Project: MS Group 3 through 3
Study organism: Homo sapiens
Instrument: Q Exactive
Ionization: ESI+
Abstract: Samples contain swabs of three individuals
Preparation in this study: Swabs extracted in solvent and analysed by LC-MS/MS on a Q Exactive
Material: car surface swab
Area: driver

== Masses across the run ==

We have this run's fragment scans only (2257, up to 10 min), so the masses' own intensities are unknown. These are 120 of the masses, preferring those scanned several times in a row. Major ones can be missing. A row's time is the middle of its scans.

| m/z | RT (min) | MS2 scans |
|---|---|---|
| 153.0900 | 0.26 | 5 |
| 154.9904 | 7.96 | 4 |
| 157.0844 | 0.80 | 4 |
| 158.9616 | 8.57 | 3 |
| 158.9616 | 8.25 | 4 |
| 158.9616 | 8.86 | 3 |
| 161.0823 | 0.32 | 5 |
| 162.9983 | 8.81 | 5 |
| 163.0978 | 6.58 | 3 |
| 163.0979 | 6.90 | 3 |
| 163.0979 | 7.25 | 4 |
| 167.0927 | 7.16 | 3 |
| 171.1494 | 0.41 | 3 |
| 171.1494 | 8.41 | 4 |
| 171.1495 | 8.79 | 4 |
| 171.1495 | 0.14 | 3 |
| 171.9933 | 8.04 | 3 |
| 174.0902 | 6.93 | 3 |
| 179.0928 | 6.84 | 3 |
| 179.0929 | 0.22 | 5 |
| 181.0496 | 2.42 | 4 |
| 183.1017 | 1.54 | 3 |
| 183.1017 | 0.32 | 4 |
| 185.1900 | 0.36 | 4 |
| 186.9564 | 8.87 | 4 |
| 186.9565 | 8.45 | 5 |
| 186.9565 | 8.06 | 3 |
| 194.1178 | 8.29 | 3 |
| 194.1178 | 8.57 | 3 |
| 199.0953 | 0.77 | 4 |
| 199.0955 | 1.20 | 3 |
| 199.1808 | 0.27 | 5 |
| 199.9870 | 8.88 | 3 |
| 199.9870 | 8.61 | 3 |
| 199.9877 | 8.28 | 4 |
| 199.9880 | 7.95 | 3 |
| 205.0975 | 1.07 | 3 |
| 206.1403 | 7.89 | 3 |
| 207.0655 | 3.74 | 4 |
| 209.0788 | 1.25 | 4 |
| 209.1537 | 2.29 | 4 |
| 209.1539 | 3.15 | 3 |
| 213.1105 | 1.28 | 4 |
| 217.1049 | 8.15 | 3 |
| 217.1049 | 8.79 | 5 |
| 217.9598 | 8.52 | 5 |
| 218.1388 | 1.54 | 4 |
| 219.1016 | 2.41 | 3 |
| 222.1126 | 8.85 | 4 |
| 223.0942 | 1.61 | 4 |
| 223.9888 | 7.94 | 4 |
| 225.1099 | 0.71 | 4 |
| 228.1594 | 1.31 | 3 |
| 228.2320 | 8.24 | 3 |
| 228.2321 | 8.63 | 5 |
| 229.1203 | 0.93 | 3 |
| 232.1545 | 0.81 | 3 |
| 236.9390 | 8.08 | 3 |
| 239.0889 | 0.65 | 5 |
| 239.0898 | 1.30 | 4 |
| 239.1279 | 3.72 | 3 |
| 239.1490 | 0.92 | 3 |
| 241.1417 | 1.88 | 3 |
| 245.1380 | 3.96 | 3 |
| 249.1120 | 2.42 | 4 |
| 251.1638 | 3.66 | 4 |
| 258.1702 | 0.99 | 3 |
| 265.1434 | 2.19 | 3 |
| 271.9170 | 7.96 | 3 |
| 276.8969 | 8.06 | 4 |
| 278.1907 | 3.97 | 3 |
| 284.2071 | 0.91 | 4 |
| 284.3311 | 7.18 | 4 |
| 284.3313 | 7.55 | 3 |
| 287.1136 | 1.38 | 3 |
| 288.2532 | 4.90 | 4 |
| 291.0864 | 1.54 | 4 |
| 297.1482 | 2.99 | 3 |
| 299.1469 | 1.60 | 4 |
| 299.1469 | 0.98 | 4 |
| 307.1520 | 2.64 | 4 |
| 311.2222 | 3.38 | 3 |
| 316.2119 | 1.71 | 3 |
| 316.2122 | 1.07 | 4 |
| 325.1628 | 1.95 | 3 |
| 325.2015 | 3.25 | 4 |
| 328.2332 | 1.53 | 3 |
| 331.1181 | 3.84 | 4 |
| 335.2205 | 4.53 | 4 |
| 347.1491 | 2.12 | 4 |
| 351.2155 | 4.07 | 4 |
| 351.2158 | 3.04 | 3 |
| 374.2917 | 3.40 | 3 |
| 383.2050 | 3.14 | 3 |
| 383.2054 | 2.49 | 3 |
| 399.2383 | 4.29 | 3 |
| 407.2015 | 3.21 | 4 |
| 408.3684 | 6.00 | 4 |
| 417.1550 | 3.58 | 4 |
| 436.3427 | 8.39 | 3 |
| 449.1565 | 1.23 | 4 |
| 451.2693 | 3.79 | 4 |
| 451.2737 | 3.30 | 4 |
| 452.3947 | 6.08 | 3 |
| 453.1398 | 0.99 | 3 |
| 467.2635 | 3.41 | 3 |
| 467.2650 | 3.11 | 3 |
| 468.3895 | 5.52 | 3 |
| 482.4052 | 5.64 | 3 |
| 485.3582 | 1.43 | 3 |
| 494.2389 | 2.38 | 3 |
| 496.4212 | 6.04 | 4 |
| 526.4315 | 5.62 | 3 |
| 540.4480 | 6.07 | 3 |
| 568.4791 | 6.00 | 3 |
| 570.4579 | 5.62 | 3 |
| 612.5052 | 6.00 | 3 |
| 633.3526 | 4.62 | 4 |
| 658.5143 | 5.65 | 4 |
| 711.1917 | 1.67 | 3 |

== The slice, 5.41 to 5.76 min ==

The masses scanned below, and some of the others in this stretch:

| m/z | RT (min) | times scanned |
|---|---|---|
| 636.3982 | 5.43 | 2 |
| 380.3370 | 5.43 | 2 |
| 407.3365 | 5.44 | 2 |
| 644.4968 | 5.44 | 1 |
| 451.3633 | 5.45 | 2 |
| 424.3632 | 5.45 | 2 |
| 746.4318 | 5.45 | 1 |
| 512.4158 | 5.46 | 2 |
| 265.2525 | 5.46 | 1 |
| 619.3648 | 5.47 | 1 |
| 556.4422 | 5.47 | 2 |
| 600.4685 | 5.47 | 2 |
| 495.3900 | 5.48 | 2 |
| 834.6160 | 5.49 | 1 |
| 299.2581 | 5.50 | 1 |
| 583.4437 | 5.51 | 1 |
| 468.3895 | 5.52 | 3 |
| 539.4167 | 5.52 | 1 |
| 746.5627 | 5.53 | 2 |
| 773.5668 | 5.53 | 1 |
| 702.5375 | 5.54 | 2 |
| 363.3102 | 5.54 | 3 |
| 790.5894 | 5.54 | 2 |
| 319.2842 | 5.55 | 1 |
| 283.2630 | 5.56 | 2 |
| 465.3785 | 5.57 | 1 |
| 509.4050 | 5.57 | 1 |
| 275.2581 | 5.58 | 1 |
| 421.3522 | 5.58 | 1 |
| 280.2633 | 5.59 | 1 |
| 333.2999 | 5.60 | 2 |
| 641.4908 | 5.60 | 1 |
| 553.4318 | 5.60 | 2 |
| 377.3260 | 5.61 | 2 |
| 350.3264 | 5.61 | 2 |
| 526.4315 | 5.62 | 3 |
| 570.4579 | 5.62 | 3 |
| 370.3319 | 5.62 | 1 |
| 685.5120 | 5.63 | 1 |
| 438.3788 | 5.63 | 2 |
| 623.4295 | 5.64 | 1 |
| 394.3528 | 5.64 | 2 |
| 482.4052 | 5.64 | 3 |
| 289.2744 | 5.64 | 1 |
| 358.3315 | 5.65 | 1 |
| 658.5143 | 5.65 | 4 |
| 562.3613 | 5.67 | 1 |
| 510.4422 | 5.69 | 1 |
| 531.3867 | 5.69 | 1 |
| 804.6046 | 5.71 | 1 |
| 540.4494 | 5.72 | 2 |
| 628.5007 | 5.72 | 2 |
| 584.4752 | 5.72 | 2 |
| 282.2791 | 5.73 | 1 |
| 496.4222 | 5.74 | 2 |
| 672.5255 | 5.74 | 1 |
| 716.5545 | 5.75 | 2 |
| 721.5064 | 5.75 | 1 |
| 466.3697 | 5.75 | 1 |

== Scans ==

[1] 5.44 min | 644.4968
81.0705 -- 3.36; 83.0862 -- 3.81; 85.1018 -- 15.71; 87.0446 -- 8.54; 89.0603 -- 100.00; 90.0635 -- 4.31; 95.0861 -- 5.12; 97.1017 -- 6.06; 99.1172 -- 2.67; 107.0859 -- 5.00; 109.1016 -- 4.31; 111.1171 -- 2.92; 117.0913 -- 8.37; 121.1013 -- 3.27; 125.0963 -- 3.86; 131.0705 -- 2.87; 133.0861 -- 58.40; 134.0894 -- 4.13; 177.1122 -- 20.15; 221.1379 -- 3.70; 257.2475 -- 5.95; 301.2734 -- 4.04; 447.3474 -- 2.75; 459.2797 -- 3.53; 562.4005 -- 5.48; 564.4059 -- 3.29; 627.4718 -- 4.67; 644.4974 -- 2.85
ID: Composition C32H70NO11+; not identified further. Confidence 0.99. Class: Organooxygen compounds.
Peak assignments:
- 85.1018 C6H13+
- 87.0446 C4H7O2+
- 89.0603 C4H9O2+
- 95.0861 C7H11+
- 97.1017 C7H13+
- 107.0859 C8H11+
- 109.1016 C8H13+
- 117.0913 C6H13O2+
- 133.0861 C6H13O3+
- 177.1122 C8H17O4+
- 257.2475 C16H33O2+
- 301.2734 C18H37O3+
- 644.4974 C32H70NO11+ precursor

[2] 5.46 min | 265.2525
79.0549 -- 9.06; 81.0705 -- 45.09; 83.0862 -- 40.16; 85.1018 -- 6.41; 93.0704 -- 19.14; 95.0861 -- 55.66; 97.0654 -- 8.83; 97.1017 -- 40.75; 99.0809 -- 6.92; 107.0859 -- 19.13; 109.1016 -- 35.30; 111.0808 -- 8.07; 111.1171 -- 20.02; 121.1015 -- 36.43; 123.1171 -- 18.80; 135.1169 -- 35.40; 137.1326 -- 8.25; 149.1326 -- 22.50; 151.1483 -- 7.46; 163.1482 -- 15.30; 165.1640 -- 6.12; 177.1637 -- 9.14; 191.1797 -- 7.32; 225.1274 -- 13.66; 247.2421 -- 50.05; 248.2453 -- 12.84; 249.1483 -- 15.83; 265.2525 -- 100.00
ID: Composition C18H33O+; not identified further. Confidence 1.00. Class: Fatty Acyls.
Peak assignments:
- 79.0549 C6H7+
- 81.0705 C6H9+
- 83.0862 C6H11+
- 85.1018 C6H13+
- 93.0704 C7H9+
- 95.0861 C7H11+
- 97.0654 C6H9O+
- 97.1017 C7H13+
- 99.0809 C6H11O+
- 107.0859 C8H11+
- 109.1016 C8H13+
- 111.0808 C7H11O+
- 111.1171 C8H15+
- 121.1015 C9H13+
- 123.1171 C9H15+
- 135.1169 C10H15+
- 137.1326 C10H17+
- 149.1326 C11H17+
- 151.1483 C11H19+
- 163.1482 C12H19+
- 165.1640 C12H21+
- 177.1637 C13H21+ (loss of C5H12O)
- 191.1797 C14H23+ (loss of C4H10O)
- 247.2421 C18H31+ (loss of H2O)
- 265.2525 C18H33O+ precursor

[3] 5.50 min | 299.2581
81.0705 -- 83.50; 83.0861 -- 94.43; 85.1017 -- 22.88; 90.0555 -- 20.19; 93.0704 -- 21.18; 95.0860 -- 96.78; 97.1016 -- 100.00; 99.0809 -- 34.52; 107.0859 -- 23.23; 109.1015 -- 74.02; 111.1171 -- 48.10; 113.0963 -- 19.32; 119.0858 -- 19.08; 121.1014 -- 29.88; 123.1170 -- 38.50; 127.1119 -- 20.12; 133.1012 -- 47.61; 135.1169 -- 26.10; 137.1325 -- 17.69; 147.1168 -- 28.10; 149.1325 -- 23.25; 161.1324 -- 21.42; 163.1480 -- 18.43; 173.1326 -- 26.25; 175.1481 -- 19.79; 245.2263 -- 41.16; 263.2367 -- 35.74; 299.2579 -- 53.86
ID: Composition C18H35O3+; not identified further. Confidence 1.00.
Peak assignments:
- 81.0705 C6H9+
- 83.0861 C6H11+
- 85.1017 C6H13+
- 93.0704 C7H9+
- 95.0860 C7H11+
- 97.1016 C7H13+
- 99.0809 C6H11O+
- 107.0859 C8H11+
- 109.1015 C8H13+
- 111.1171 C8H15+
- 113.0963 C7H13O+
- 119.0858 C9H11+
- 121.1014 C9H13+
- 123.1170 C9H15+
- 127.1119 C8H15O+
- 133.1012 C10H13+
- 135.1169 C10H15+
- 137.1325 C10H17+
- 147.1168 C11H15+
- 149.1325 C11H17+
- 161.1324 C12H17+
- 163.1480 C12H19+
- 245.2263 C18H29+ (loss of 3 H2O)
- 263.2367 C18H31O+ (loss of 2 H2O)
- 299.2579 C18H35O3+ precursor

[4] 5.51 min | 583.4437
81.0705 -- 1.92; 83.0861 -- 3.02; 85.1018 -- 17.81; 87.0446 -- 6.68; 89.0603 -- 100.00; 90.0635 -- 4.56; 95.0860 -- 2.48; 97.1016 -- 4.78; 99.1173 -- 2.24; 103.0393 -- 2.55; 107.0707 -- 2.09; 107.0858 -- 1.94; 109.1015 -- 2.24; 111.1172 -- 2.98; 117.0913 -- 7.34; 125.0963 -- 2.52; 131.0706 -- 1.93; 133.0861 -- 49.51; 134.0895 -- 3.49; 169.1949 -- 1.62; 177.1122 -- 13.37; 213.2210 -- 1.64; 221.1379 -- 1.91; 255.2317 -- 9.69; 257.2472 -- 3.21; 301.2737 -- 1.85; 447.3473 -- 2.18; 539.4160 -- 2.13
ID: Likely Polidocanol, CCCCCCCCCCCCOCCOCCOCCOCCOCCOCCOCCOCCOCCO or a close isomer (C30H62O10, [M+H]+). Confidence 0.82.
Peak assignments:
- 85.1018 C6H13+
- 87.0446 C4H7O2+
- 89.0603 C4H9O2+
- 97.1016 C7H13+
- 117.0913 C6H13O2+
- 133.0861 C6H13O3+
- 177.1122 C8H17O4+
- 255.2317 C16H31O2+

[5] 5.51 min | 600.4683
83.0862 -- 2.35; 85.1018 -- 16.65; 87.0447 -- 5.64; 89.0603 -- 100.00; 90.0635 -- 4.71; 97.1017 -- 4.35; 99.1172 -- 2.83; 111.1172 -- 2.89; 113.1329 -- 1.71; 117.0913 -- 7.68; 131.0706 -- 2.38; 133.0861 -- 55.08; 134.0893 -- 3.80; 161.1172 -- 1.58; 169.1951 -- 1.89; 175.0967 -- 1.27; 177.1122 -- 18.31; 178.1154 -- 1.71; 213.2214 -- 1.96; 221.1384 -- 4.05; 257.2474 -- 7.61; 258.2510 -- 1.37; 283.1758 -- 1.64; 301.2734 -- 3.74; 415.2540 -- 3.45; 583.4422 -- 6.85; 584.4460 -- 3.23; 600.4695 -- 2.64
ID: Appears at about the same time as scan 4, and the two masses fit one molecule, C30H62O10, as [M+H]+ there and [M+NH4]+ here. So this ion is probably C30H66NO10+.
Chance of each structure for C30H62O10 [M+NH4]+:
- CCCCCCCCCCOCC(C)OCC(C)OCCOCCOCCOCCOCCOCCOCCO: 0.51
- Polidocanol, CCCCCCCCCCCCOCCOCCOCCOCCOCCOCCOCCOCCOCCO: 0.03
- other: 0.46
Peak assignments:
- 85.1018 C6H13+
- 87.0447 C4H7O2+
- 89.0603 C4H9O2+
- 97.1017 C7H13+
- 117.0913 C6H13O2+
- 133.0861 C6H13O3+
- 177.1122 C8H17O4+
- 221.1384 C10H21O5+
- 257.2474 C16H33O2+
- 583.4422 C30H63O10+ (loss of NH3)
- 600.4695 C30H66NO10+ precursor

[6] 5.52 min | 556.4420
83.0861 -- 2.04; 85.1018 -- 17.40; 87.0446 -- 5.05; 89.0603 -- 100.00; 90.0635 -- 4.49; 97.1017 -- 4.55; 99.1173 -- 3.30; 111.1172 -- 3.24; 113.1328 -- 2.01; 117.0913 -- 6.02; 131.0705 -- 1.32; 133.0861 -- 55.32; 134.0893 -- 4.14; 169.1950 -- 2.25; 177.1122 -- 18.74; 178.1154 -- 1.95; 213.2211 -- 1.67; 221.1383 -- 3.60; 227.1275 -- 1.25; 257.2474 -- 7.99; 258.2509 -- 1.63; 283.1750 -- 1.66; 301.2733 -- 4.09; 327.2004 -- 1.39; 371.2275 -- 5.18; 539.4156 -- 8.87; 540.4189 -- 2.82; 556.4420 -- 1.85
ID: Composition C28H62NO9+; not identified further. Confidence 1.00. Class: Organooxygen compounds.
Peak assignments:
- 85.1018 C6H13+
- 87.0446 C4H7O2+
- 89.0603 C4H9O2+
- 97.1017 C7H13+
- 117.0913 C6H13O2+
- 133.0861 C6H13O3+
- 177.1122 C8H17O4+
- 257.2474 C16H33O2+
- 301.2733 C18H37O3+
- 371.2275 C16H35O9+
- 539.4156 C28H59O9+ (loss of NH3)
- 556.4420 C28H62NO9+ precursor

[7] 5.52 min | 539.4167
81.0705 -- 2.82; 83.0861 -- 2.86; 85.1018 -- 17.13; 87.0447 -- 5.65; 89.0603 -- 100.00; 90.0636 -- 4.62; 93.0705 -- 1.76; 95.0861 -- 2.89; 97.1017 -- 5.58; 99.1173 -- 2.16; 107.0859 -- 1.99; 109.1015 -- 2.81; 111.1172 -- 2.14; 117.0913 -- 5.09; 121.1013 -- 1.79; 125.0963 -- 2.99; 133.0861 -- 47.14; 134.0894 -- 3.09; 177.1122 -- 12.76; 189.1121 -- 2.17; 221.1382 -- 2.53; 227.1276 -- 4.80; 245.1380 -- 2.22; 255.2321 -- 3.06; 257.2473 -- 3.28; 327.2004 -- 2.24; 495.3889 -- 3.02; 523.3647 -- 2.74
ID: Likely formula C28H58O9 ([M+H]+, ion C28H59O9+). Confidence 0.90. Class: Organooxygen compounds.
Chance of each structure for C28H58O9 [M+H]+:
- Octaethylene glycol monododecyl ether, CCCCCCCCCCCCOCCOCCOCCOCCOCCOCCOCCOCCO: 0.47
- CC(C)CC(C)CC(CC(C)C)OCCOCCOCCOCCOCCOCCOCCOCCO: 0.05
- other: 0.48
Peak assignments:
- 85.1018 C6H13+
- 87.0447 C4H7O2+
- 89.0603 C4H9O2+
- 97.1017 C7H13+
- 117.0913 C6H13O2+
- 133.0861 C6H13O3+
- 177.1122 C8H17O4+
- 227.1276 C12H19O4+

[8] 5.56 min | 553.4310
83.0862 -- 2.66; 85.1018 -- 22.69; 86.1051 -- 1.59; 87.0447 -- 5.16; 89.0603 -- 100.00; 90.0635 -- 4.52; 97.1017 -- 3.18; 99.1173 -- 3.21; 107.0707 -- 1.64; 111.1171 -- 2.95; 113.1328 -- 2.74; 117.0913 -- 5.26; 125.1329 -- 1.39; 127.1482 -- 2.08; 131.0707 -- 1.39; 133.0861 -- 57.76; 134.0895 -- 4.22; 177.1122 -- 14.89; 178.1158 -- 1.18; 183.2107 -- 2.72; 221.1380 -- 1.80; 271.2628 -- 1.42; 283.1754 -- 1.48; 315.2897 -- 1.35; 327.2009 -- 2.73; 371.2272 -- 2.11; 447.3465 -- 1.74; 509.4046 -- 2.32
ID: Composition C29H61O9+; not identified further. Confidence 0.98.
Peak assignments:
- 85.1018 C6H13+
- 87.0447 C4H7O2+
- 89.0603 C4H9O2+
- 117.0913 C6H13O2+
- 133.0861 C6H13O3+
- 177.1122 C8H17O4+

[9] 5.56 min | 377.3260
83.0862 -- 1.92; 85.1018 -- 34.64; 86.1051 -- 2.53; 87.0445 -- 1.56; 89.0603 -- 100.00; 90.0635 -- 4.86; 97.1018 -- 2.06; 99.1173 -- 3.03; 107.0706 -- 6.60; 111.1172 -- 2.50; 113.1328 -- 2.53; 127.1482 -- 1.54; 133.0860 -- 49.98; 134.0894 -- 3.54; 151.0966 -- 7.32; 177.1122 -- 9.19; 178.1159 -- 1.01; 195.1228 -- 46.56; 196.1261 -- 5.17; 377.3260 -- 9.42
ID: Composition C21H45O5+; not identified further. Confidence 1.00.
Peak assignments:
- 85.1018 C6H13+
- 107.0706 C4H11O3+
- 151.0966 C6H15O4+
- 195.1228 C8H19O5+
- 377.3260 C21H45O5+ precursor

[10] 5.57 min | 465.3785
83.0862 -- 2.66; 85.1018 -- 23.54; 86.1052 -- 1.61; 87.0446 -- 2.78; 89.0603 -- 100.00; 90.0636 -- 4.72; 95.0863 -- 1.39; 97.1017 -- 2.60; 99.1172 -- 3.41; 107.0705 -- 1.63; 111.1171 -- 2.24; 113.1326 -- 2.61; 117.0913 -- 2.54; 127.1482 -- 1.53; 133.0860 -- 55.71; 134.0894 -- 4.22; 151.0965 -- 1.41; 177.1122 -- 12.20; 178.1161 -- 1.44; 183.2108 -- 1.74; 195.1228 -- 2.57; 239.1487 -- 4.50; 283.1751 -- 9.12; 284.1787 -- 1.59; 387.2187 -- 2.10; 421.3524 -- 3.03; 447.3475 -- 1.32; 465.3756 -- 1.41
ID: Likely formula C25H52O7 ([M+H]+, ion C25H53O7+). Confidence 0.99.
Peak assignments:
- 85.1018 C6H13+
- 239.1487 C10H23O6+
- 283.1751 C12H27O7+
- 465.3756 C25H53O7+ precursor

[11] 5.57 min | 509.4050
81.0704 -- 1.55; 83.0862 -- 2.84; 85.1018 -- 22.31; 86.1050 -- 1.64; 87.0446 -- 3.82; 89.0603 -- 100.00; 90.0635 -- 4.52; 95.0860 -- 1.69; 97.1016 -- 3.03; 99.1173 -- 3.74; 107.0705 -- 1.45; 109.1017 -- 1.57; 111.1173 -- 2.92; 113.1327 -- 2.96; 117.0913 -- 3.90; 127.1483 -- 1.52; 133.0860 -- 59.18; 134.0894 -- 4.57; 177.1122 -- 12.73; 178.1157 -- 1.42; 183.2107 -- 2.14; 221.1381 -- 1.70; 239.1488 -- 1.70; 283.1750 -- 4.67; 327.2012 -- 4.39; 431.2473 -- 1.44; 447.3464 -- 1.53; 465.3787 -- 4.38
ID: Likely formula C27H56O8 ([M+H]+, ion C27H57O8+). Confidence 0.99.
Chance of each structure for C27H56O8 [M+H]+:
- CCCCCCCCCCCCCOCCOCCOCCOCCOCCOCCOCCO: 0.13
- CC(C)CCCCCCCCCCOCCOCCOCCOCCOCCOCCOCCO: 0.09
- other: 0.78
Peak assignments:
- 85.1018 C6H13+
- 283.1750 C12H27O7+
- 327.2012 C14H31O8+
- 465.3787 C25H53O7+ (loss of C2H4O)

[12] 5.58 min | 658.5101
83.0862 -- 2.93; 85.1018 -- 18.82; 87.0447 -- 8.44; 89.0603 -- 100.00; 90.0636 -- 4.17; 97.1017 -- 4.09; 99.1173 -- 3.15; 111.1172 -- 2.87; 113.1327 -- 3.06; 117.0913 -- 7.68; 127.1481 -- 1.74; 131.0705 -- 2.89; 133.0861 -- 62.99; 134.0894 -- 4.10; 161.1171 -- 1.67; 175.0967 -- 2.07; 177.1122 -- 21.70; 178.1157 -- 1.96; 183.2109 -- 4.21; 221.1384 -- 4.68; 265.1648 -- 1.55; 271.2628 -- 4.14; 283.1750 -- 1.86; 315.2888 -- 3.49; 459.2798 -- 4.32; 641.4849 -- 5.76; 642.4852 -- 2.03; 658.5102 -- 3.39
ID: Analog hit: Polidocanol | CCCCCCCCCCCCOCCOCCOCCOCCOCCOCCOCCOCCOCCO | [M+NH4]+ | delta +58.0419 | +C3H6O. That gives C33H68O11 ([M+NH4]+). Treat the relationship as a lead only.
Peak assignments:
- 83.0862 C6H11+
- 85.1018 C6H13+
- 87.0447 C4H7O2+
- 89.0603 C4H9O2+
- 97.1017 C7H13+
- 99.1173 C7H15+
- 111.1172 C8H15+
- 113.1327 C8H17+
- 117.0913 C6H13O2+
- 127.1481 C9H19+
- 131.0705 C6H11O3+
- 133.0861 C6H13O3+
- 161.1171 C8H17O3+
- 175.0967 C8H15O4+
- 177.1122 C8H17O4+
- 221.1384 C10H21O5+
- 265.1648 C12H25O6+
- 271.2628 C17H35O2+
- 283.1750 C12H27O7+
- 315.2888 C19H39O3+
- 641.4849 C33H69O11+ (loss of NH3)
- 658.5102 C33H72NO11+ precursor

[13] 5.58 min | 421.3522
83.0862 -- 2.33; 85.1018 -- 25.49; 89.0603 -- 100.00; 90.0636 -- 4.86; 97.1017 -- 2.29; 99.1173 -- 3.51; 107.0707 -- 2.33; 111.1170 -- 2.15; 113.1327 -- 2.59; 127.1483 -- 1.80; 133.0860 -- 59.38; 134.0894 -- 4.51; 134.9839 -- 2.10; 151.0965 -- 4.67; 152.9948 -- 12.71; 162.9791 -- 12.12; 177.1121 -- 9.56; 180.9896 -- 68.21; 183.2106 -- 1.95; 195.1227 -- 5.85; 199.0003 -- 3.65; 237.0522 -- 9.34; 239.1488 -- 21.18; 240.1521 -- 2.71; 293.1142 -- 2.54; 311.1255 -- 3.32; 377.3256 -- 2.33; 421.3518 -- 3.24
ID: Likely formula C23H48O6 ([M+H]+, ion C23H49O6+). Confidence 0.99.
Peak assignments:
- 85.1018 C6H13+
- 151.0965 C6H15O4+
- 195.1227 C8H19O5+
- 239.1488 C10H23O6+
- 421.3518 C23H49O6+ precursor

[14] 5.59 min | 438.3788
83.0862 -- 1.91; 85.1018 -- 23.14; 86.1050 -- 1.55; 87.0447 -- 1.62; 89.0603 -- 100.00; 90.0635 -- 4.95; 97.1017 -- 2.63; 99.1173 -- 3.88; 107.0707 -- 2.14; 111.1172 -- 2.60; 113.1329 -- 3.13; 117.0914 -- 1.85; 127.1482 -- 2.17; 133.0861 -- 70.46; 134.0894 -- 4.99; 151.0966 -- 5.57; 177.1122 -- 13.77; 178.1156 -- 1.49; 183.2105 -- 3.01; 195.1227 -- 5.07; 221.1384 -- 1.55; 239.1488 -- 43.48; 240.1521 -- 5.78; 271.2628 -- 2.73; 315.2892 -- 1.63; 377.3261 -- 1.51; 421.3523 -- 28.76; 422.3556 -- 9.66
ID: Comes out with scan 13, and the two masses fit one molecule, C23H48O6, as [M+H]+ there and [M+NH4]+ here. That would make the ion C23H52NO6+.
Peak assignments:
- 85.1018 C6H13+
- 151.0966 C6H15O4+
- 195.1227 C8H19O5+
- 239.1488 C10H23O6+
- 421.3523 C23H49O6+ (loss of NH3)

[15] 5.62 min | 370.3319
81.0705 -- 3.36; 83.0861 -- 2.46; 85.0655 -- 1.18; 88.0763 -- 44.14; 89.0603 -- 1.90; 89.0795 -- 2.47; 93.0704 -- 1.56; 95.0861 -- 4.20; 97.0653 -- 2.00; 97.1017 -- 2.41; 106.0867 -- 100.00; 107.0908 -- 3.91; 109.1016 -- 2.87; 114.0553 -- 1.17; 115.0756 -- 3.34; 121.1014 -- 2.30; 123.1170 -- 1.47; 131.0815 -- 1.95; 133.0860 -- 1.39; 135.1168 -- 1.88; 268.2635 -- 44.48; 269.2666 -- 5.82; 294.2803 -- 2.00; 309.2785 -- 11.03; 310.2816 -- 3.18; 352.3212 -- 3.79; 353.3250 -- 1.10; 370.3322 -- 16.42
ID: [M+H]+ of FA 18:1 amide of diethanolamine, C22H43NO3. Confidence 0.90.
Peak assignments:
- 88.0763 C4H10NO+
- 95.0861 C7H11+
- 106.0867 C4H12NO2+
- 268.2635 C17H34NO+
- 309.2785 C20H37O2+ (loss of C2H7NO)
- 370.3322 C22H44NO3+ precursor

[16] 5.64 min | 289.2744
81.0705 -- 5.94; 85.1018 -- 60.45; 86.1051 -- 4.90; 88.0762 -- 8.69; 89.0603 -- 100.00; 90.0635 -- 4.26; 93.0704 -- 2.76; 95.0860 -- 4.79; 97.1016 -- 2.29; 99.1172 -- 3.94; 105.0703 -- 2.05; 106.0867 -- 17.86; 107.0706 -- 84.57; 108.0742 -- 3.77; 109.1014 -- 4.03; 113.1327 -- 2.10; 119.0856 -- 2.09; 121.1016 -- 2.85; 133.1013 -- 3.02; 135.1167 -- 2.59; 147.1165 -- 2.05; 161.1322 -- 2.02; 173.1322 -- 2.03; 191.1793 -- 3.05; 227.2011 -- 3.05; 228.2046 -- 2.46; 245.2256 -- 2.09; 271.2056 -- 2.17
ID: Likely formula C17H36O3 ([M+H]+, ion C17H37O3+). Confidence 0.99.
Chance of each structure for C17H36O3 [M+H]+:
- 2-(2-tridecoxyethoxy)ethanol, CCCCCCCCCCCCCOCCOCCO: 0.10
- other: 0.90
Peak assignments:
- 81.0705 C6H9+
- 85.1018 C6H13+
- 95.0860 C7H11+
- 107.0706 C4H11O3+
- 109.1014 C8H13+

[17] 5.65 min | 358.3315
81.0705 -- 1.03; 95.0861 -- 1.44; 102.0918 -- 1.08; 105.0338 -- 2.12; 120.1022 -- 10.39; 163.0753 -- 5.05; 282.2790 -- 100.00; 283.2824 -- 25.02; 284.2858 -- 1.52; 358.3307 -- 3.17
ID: Likely formula C21H43NO3 ([M+H]+, ion C21H44NO3+). Confidence 0.93.
Chance of each structure for C21H43NO3 [M+H]+:
- CCCCCCCCCCCCCCCC(=O)NCCOCCOC (in silico): 0.14
- other: 0.86
Peak assignments:
- 120.1022 C5H14NO2+
- 282.2790 C18H36NO+ (loss of C3H8O2)
- 358.3307 C21H44NO3+ precursor

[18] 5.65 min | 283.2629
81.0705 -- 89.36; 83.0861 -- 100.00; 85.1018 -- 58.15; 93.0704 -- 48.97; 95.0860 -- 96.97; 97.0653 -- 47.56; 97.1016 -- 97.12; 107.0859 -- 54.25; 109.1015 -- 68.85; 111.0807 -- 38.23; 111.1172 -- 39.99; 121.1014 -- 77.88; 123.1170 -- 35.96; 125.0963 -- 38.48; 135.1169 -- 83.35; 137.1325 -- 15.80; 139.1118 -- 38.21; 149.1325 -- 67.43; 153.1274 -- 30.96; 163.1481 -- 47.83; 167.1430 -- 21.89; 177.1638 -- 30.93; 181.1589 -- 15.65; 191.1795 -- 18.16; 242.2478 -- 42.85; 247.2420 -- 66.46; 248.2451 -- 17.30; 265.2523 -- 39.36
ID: Level 3: C18H34O2 | [M+H]+ | FA 18:1 or isomer.
Peak assignments:
- 81.0705 C6H9+
- 83.0861 C6H11+
- 85.1018 C6H13+
- 93.0704 C7H9+
- 95.0860 C7H11+
- 97.0653 C6H9O+
- 97.1016 C7H13+
- 107.0859 C8H11+
- 109.1015 C8H13+
- 111.0807 C7H11O+
- 111.1172 C8H15+
- 121.1014 C9H13+
- 123.1170 C9H15+
- 135.1169 C10H15+
- 137.1325 C10H17+
- 139.1118 C9H15O+
- 149.1325 C11H17+
- 167.1430 C11H19O+
- 247.2420 C18H31+ (loss of 2 H2O)
- 265.2523 C18H33O+ (loss of H2O)

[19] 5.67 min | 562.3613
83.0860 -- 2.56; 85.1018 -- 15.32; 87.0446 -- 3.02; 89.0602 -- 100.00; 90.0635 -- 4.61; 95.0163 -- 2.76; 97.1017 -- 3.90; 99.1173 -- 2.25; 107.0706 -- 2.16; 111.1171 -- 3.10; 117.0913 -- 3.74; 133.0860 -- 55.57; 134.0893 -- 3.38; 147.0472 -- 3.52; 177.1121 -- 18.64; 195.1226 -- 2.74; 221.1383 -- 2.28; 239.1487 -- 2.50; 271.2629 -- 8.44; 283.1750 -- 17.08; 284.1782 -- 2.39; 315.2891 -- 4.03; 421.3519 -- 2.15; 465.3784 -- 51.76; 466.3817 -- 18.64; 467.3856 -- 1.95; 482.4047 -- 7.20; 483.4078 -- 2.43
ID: Likely formula C25H52O10S ([M+NH4]+, ion C25H56NO10S+). Confidence 0.91.
Chance of each structure for C25H52O10S [M+NH4]+:
- CCCCCCCCCCCCCOCCOCCOCCOCCOCCOCCOS(=O)(=O)O: 0.47
- other: 0.53
Peak assignments:
- 85.1018 C6H13+
- 89.0602 C4H9O2+
- 133.0860 C6H13O3+
- 177.1121 C8H17O4+
- 271.2629 C17H35O2+
- 283.1750 C12H27O7+
- 315.2891 C19H39O3+
- 465.3784 C25H53O7+ (loss of H3NO3S)

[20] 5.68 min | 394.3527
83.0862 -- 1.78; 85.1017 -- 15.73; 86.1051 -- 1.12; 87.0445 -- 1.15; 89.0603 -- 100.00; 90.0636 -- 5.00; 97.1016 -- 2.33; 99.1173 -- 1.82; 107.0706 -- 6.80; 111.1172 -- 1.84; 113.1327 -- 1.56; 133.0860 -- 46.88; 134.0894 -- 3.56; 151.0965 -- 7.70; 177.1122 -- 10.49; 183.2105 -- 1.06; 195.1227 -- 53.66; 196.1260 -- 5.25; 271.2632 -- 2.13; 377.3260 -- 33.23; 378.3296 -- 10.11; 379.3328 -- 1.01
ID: Likely formula C21H44O5 ([M+NH4]+, ion C21H48NO5+). Confidence 0.97.
Peak assignments:
- 85.1017 C6H13+
- 107.0706 C4H11O3+
- 151.0965 C6H15O4+
- 195.1227 C8H19O5+
- 377.3260 C21H45O5+ (loss of NH3)

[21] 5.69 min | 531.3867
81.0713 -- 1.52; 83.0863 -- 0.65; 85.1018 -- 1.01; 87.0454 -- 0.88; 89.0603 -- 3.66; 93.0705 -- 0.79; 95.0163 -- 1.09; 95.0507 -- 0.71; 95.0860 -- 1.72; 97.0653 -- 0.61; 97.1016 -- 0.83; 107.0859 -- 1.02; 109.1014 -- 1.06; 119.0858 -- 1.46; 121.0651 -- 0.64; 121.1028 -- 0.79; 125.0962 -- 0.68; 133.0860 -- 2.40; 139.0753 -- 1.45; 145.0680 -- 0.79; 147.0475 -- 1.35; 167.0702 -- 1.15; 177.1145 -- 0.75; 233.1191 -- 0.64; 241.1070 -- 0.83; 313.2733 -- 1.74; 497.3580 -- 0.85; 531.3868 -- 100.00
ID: Likely formula C27H56O8 ([M+Na]+, ion C27H56NaO8+). Another ion of the same compound would help confirm this. Confidence 0.92.
Peak assignments:
- 83.0863 C6H11+
- 85.1018 C6H13+
- 93.0705 C7H9+
- 95.0860 C7H11+
- 97.0653 C6H9O+
- 97.1016 C7H13+
- 107.0859 C8H11+
- 109.1014 C8H13+
- 119.0858 C9H11+
- 121.0651 C8H9O+
- 139.0753 C8H11O2+
- 167.0702 C9H11O3+
- 313.2733 C19H37O3+
- 531.3868 C27H56NaO8+ precursor

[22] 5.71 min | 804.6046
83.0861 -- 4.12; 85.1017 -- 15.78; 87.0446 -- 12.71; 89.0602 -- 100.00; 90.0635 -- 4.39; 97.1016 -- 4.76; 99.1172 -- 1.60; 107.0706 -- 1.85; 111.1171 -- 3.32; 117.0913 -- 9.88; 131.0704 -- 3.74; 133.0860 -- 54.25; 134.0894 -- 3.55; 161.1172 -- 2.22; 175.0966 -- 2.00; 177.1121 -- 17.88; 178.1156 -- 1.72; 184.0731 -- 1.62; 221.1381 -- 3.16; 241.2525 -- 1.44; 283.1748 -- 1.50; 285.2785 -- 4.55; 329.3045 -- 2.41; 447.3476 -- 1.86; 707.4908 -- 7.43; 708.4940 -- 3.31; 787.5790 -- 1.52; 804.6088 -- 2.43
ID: Likely formula C40H82O14 ([M+NH4]+, ion C40H86NO14+). Confidence 0.93. Class: Organooxygen compounds.
Chance of each structure for C40H82O14 [M+NH4]+:
- CCCCCCCCCCCCCCOCCOCCOCCOCCOCCOCCOCCOCCOCCOCCOCCOCCOCCO: 0.49
- other: 0.51
Peak assignments:
- 83.0861 C6H11+
- 85.1017 C6H13+
- 87.0446 C4H7O2+
- 89.0602 C4H9O2+
- 97.1016 C7H13+
- 117.0913 C6H13O2+
- 133.0860 C6H13O3+
- 177.1121 C8H17O4+
- 285.2785 C18H37O2+
- 804.6088 C40H86NO14+ precursor

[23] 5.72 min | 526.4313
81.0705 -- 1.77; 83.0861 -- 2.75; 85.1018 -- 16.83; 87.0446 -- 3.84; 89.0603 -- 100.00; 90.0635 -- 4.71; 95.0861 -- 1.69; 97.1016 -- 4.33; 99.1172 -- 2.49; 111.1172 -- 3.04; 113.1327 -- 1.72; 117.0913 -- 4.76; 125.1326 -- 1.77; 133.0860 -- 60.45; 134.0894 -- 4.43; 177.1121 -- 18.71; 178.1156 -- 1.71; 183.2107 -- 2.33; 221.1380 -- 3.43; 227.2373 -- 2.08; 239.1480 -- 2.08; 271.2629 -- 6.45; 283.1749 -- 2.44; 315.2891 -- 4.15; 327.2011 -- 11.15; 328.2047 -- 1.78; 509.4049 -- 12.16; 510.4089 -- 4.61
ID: Elutes with scan 11, and together they fit one molecule, C27H56O8, as [M+H]+ there and [M+NH4]+ here. That would make the ion C27H60NO8+.
Chance of each structure for C27H56O8 [M+NH4]+:
- CCCCCCCCCCCCCOCCOCCOCCOCCOCCOCCOCCO: 0.19
- CCCCCCCCCCCC(C)OCCOCCOCCOCCOCCOCCOCCO (in silico): 0.10
- other: 0.71
Peak assignments:
- 85.1018 C6H13+
- 97.1016 C7H13+
- 117.0913 C6H13O2+
- 271.2629 C17H35O2+
- 327.2011 C14H31O8+
- 509.4049 C27H57O8+ (loss of NH3)

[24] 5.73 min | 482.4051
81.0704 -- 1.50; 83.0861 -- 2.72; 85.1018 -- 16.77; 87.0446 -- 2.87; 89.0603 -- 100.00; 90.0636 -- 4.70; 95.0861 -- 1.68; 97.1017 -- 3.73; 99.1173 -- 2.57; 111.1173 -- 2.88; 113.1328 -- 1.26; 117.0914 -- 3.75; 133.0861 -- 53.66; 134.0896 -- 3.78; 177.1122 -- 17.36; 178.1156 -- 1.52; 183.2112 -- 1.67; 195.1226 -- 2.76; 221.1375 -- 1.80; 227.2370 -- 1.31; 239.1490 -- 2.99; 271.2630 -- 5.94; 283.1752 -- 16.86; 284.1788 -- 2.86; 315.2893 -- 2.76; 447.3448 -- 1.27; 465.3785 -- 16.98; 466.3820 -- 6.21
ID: Appears at about the same time as scan 10, and the two masses fit one molecule, C25H52O7, as [M+H]+ there and [M+NH4]+ here. That would make the ion C25H56NO7+.
Peak assignments:
- 85.1018 C6H13+
- 283.1752 C12H27O7+
- 465.3785 C25H53O7+ (loss of NH3)

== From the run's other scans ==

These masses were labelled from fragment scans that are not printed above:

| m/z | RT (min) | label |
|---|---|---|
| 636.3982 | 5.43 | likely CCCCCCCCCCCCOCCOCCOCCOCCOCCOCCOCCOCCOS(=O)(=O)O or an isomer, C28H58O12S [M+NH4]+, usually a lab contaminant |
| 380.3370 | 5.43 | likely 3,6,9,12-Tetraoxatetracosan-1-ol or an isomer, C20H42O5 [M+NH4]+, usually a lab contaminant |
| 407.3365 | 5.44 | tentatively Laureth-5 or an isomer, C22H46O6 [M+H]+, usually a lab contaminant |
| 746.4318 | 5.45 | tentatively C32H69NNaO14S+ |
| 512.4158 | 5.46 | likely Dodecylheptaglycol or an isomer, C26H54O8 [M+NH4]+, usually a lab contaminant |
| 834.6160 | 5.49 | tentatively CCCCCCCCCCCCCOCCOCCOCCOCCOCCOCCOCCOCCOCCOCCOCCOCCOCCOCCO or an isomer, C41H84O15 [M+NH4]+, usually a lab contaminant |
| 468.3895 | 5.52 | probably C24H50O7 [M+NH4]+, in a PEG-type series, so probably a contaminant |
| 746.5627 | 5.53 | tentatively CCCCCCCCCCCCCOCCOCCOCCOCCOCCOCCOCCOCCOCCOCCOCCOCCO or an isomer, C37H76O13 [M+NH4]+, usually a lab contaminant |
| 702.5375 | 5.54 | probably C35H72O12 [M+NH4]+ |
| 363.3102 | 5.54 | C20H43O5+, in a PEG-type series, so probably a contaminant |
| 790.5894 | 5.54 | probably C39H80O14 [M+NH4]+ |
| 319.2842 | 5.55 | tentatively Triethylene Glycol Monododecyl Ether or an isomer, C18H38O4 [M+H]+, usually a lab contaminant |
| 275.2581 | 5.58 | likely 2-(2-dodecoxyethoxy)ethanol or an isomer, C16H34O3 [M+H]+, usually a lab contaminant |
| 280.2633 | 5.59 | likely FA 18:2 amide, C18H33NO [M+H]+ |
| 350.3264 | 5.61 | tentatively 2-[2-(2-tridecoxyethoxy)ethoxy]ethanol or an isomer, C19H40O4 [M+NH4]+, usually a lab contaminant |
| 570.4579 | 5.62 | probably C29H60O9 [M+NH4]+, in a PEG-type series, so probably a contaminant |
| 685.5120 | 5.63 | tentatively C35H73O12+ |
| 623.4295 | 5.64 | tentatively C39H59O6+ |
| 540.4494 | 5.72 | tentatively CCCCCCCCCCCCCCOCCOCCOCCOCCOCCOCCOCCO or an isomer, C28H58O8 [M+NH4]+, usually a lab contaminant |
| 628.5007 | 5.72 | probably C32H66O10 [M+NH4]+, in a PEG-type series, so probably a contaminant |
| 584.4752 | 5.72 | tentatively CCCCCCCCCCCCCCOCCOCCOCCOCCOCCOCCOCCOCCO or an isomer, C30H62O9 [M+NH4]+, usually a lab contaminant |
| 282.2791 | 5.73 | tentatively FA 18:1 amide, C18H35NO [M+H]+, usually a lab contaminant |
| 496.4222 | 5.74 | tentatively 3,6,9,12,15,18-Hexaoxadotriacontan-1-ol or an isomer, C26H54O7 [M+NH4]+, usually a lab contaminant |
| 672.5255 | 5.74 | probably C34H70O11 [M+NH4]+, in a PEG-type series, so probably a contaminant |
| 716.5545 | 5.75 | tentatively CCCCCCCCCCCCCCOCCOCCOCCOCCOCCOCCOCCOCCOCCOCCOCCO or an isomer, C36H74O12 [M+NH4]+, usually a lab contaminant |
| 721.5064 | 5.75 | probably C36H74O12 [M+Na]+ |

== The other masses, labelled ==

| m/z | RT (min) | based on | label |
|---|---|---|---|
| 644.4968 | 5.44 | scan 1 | C32H70NO11+, in a PEG-type series, so probably a contaminant |
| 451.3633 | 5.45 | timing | probably [M+H]+ of the molecule that gives 468.3895 (C24H50O7), in a PEG-type series, so probably a contaminant |
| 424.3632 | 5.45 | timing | probably [M+NH4]+ of the molecule that gives 407.3365 (tentatively Laureth-5 or an isomer), usually a lab contaminant |
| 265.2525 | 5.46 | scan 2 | C18H33O+ |
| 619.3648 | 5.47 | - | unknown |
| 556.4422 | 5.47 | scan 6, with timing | probably [M+NH4]+ of the molecule that gives 539.4167 (C28H58O9), in a PEG-type series, so probably a contaminant |
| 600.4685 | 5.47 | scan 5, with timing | probably [M+NH4]+ of the molecule that gives 583.4437 (likely Polidocanol or an isomer), usually a lab contaminant |
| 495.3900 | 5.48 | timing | probably [M+H]+ of the molecule that gives 512.4158 (likely Dodecylheptaglycol or an isomer), usually a lab contaminant |
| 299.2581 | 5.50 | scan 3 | C18H35O3+ |
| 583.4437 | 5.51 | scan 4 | likely Polidocanol or an isomer, C30H62O10 [M+H]+, usually a lab contaminant |
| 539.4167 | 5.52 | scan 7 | probably C28H58O9 [M+H]+, in a PEG-type series, so probably a contaminant |
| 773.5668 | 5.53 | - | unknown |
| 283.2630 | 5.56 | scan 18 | tentatively FA 18:1 or an isomer, C18H34O2 [M+H]+ |
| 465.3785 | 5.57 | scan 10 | probably C25H52O7 [M+H]+, in a PEG-type series, so probably a contaminant |
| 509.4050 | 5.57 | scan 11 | probably C27H56O8 [M+H]+, in a PEG-type series, so probably a contaminant |
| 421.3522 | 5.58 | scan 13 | probably C23H48O6 [M+H]+, in a PEG-type series, so probably a contaminant |
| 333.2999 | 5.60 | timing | probably [M+H]+ of the molecule that gives 350.3264 (tentatively 2-[2-(2-tridecoxyethoxy)ethoxy]ethanol or an isomer), usually a lab contaminant |
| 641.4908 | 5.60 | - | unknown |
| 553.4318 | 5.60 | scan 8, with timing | probably [M+H]+ of the molecule that gives 570.4579 (C29H60O9), in a PEG-type series, so probably a contaminant |
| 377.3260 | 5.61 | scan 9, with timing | probably [M+H]+ of the molecule that gives 394.3528 (C21H44O5), in a PEG-type series, so probably a contaminant |
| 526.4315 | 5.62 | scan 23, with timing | probably [M+NH4]+ of the molecule that gives 509.4050 (C27H56O8), in a PEG-type series, so probably a contaminant |
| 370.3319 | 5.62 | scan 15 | FA 18:1 amide of diethanolamine, C22H43NO3 [M+H]+, usually a lab contaminant |
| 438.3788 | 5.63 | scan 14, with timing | probably [M+NH4]+ of the molecule that gives 421.3522 (C23H48O6), in a PEG-type series, so probably a contaminant |
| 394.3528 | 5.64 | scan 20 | probably C21H44O5 [M+NH4]+, in a PEG-type series, so probably a contaminant |
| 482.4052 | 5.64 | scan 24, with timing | probably [M+NH4]+ of the molecule that gives 465.3785 (C25H52O7), in a PEG-type series, so probably a contaminant |
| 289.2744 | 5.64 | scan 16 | probably C17H36O3 [M+H]+, in a PEG-type series, so probably a contaminant |
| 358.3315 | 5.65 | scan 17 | probably C21H43NO3 [M+H]+ |
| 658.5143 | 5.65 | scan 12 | probably C33H68O11 [M+NH4]+ |
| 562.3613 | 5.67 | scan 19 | probably C25H52O10S [M+NH4]+, in a PEG-type series, so probably a contaminant |
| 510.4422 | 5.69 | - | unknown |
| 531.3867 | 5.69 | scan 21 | probably C27H56O8 [M+Na]+ |
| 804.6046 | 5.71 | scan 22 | probably C40H82O14 [M+NH4]+ |
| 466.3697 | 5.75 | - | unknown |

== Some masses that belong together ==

- At 5.44 min, 2 masses probably come from one molecule, tentatively Laureth-5 or an isomer (C22H46O6), usually a lab contaminant: 407.3365 [M+H]+ and 424.3632 [M+NH4]+.
- At 5.46 min, 2 masses probably come from one molecule, likely Dodecylheptaglycol or an isomer (C26H54O8), usually a lab contaminant: 512.4158 [M+NH4]+ and 495.3900 [M+H]+.
- At 5.51 min, 2 masses probably come from one molecule, likely Polidocanol or an isomer (C30H62O10), usually a lab contaminant: 583.4437 [M+H]+ and 600.4685 [M+NH4]+.
- At 5.52 min, 2 masses probably come from one molecule, C24H50O7, in a PEG-type series, so probably a contaminant: 468.3895 [M+NH4]+ and 451.3633 [M+H]+.
- At 5.52 min, 2 masses probably come from one molecule, C28H58O9, in a PEG-type series, so probably a contaminant: 539.4167 [M+H]+ and 556.4422 [M+NH4]+.
- At 5.57 min, 2 masses probably come from one molecule, C25H52O7, in a PEG-type series, so probably a contaminant: 465.3785 [M+H]+ and 482.4052 [M+NH4]+.
- At 5.57 min, 2 masses probably come from one molecule, C27H56O8, in a PEG-type series, so probably a contaminant: 509.4050 [M+H]+ and 526.4315 [M+NH4]+.
- At 5.58 min, 2 masses probably come from one molecule, C23H48O6, in a PEG-type series, so probably a contaminant: 421.3522 [M+H]+ and 438.3788 [M+NH4]+.
- At 5.61 min, 2 masses probably come from one molecule, tentatively 2-[2-(2-tridecoxyethoxy)ethoxy]ethanol or an isomer (C19H40O4), usually a lab contaminant: 350.3264 [M+NH4]+ and 333.2999 [M+H]+.
- At 5.62 min, 2 masses probably come from one molecule, C29H60O9, in a PEG-type series, so probably a contaminant: 570.4579 [M+NH4]+ and 553.4318 [M+H]+.
- At 5.64 min, 2 masses probably come from one molecule, C21H44O5, in a PEG-type series, so probably a contaminant: 394.3528 [M+NH4]+ and 377.3260 [M+H]+.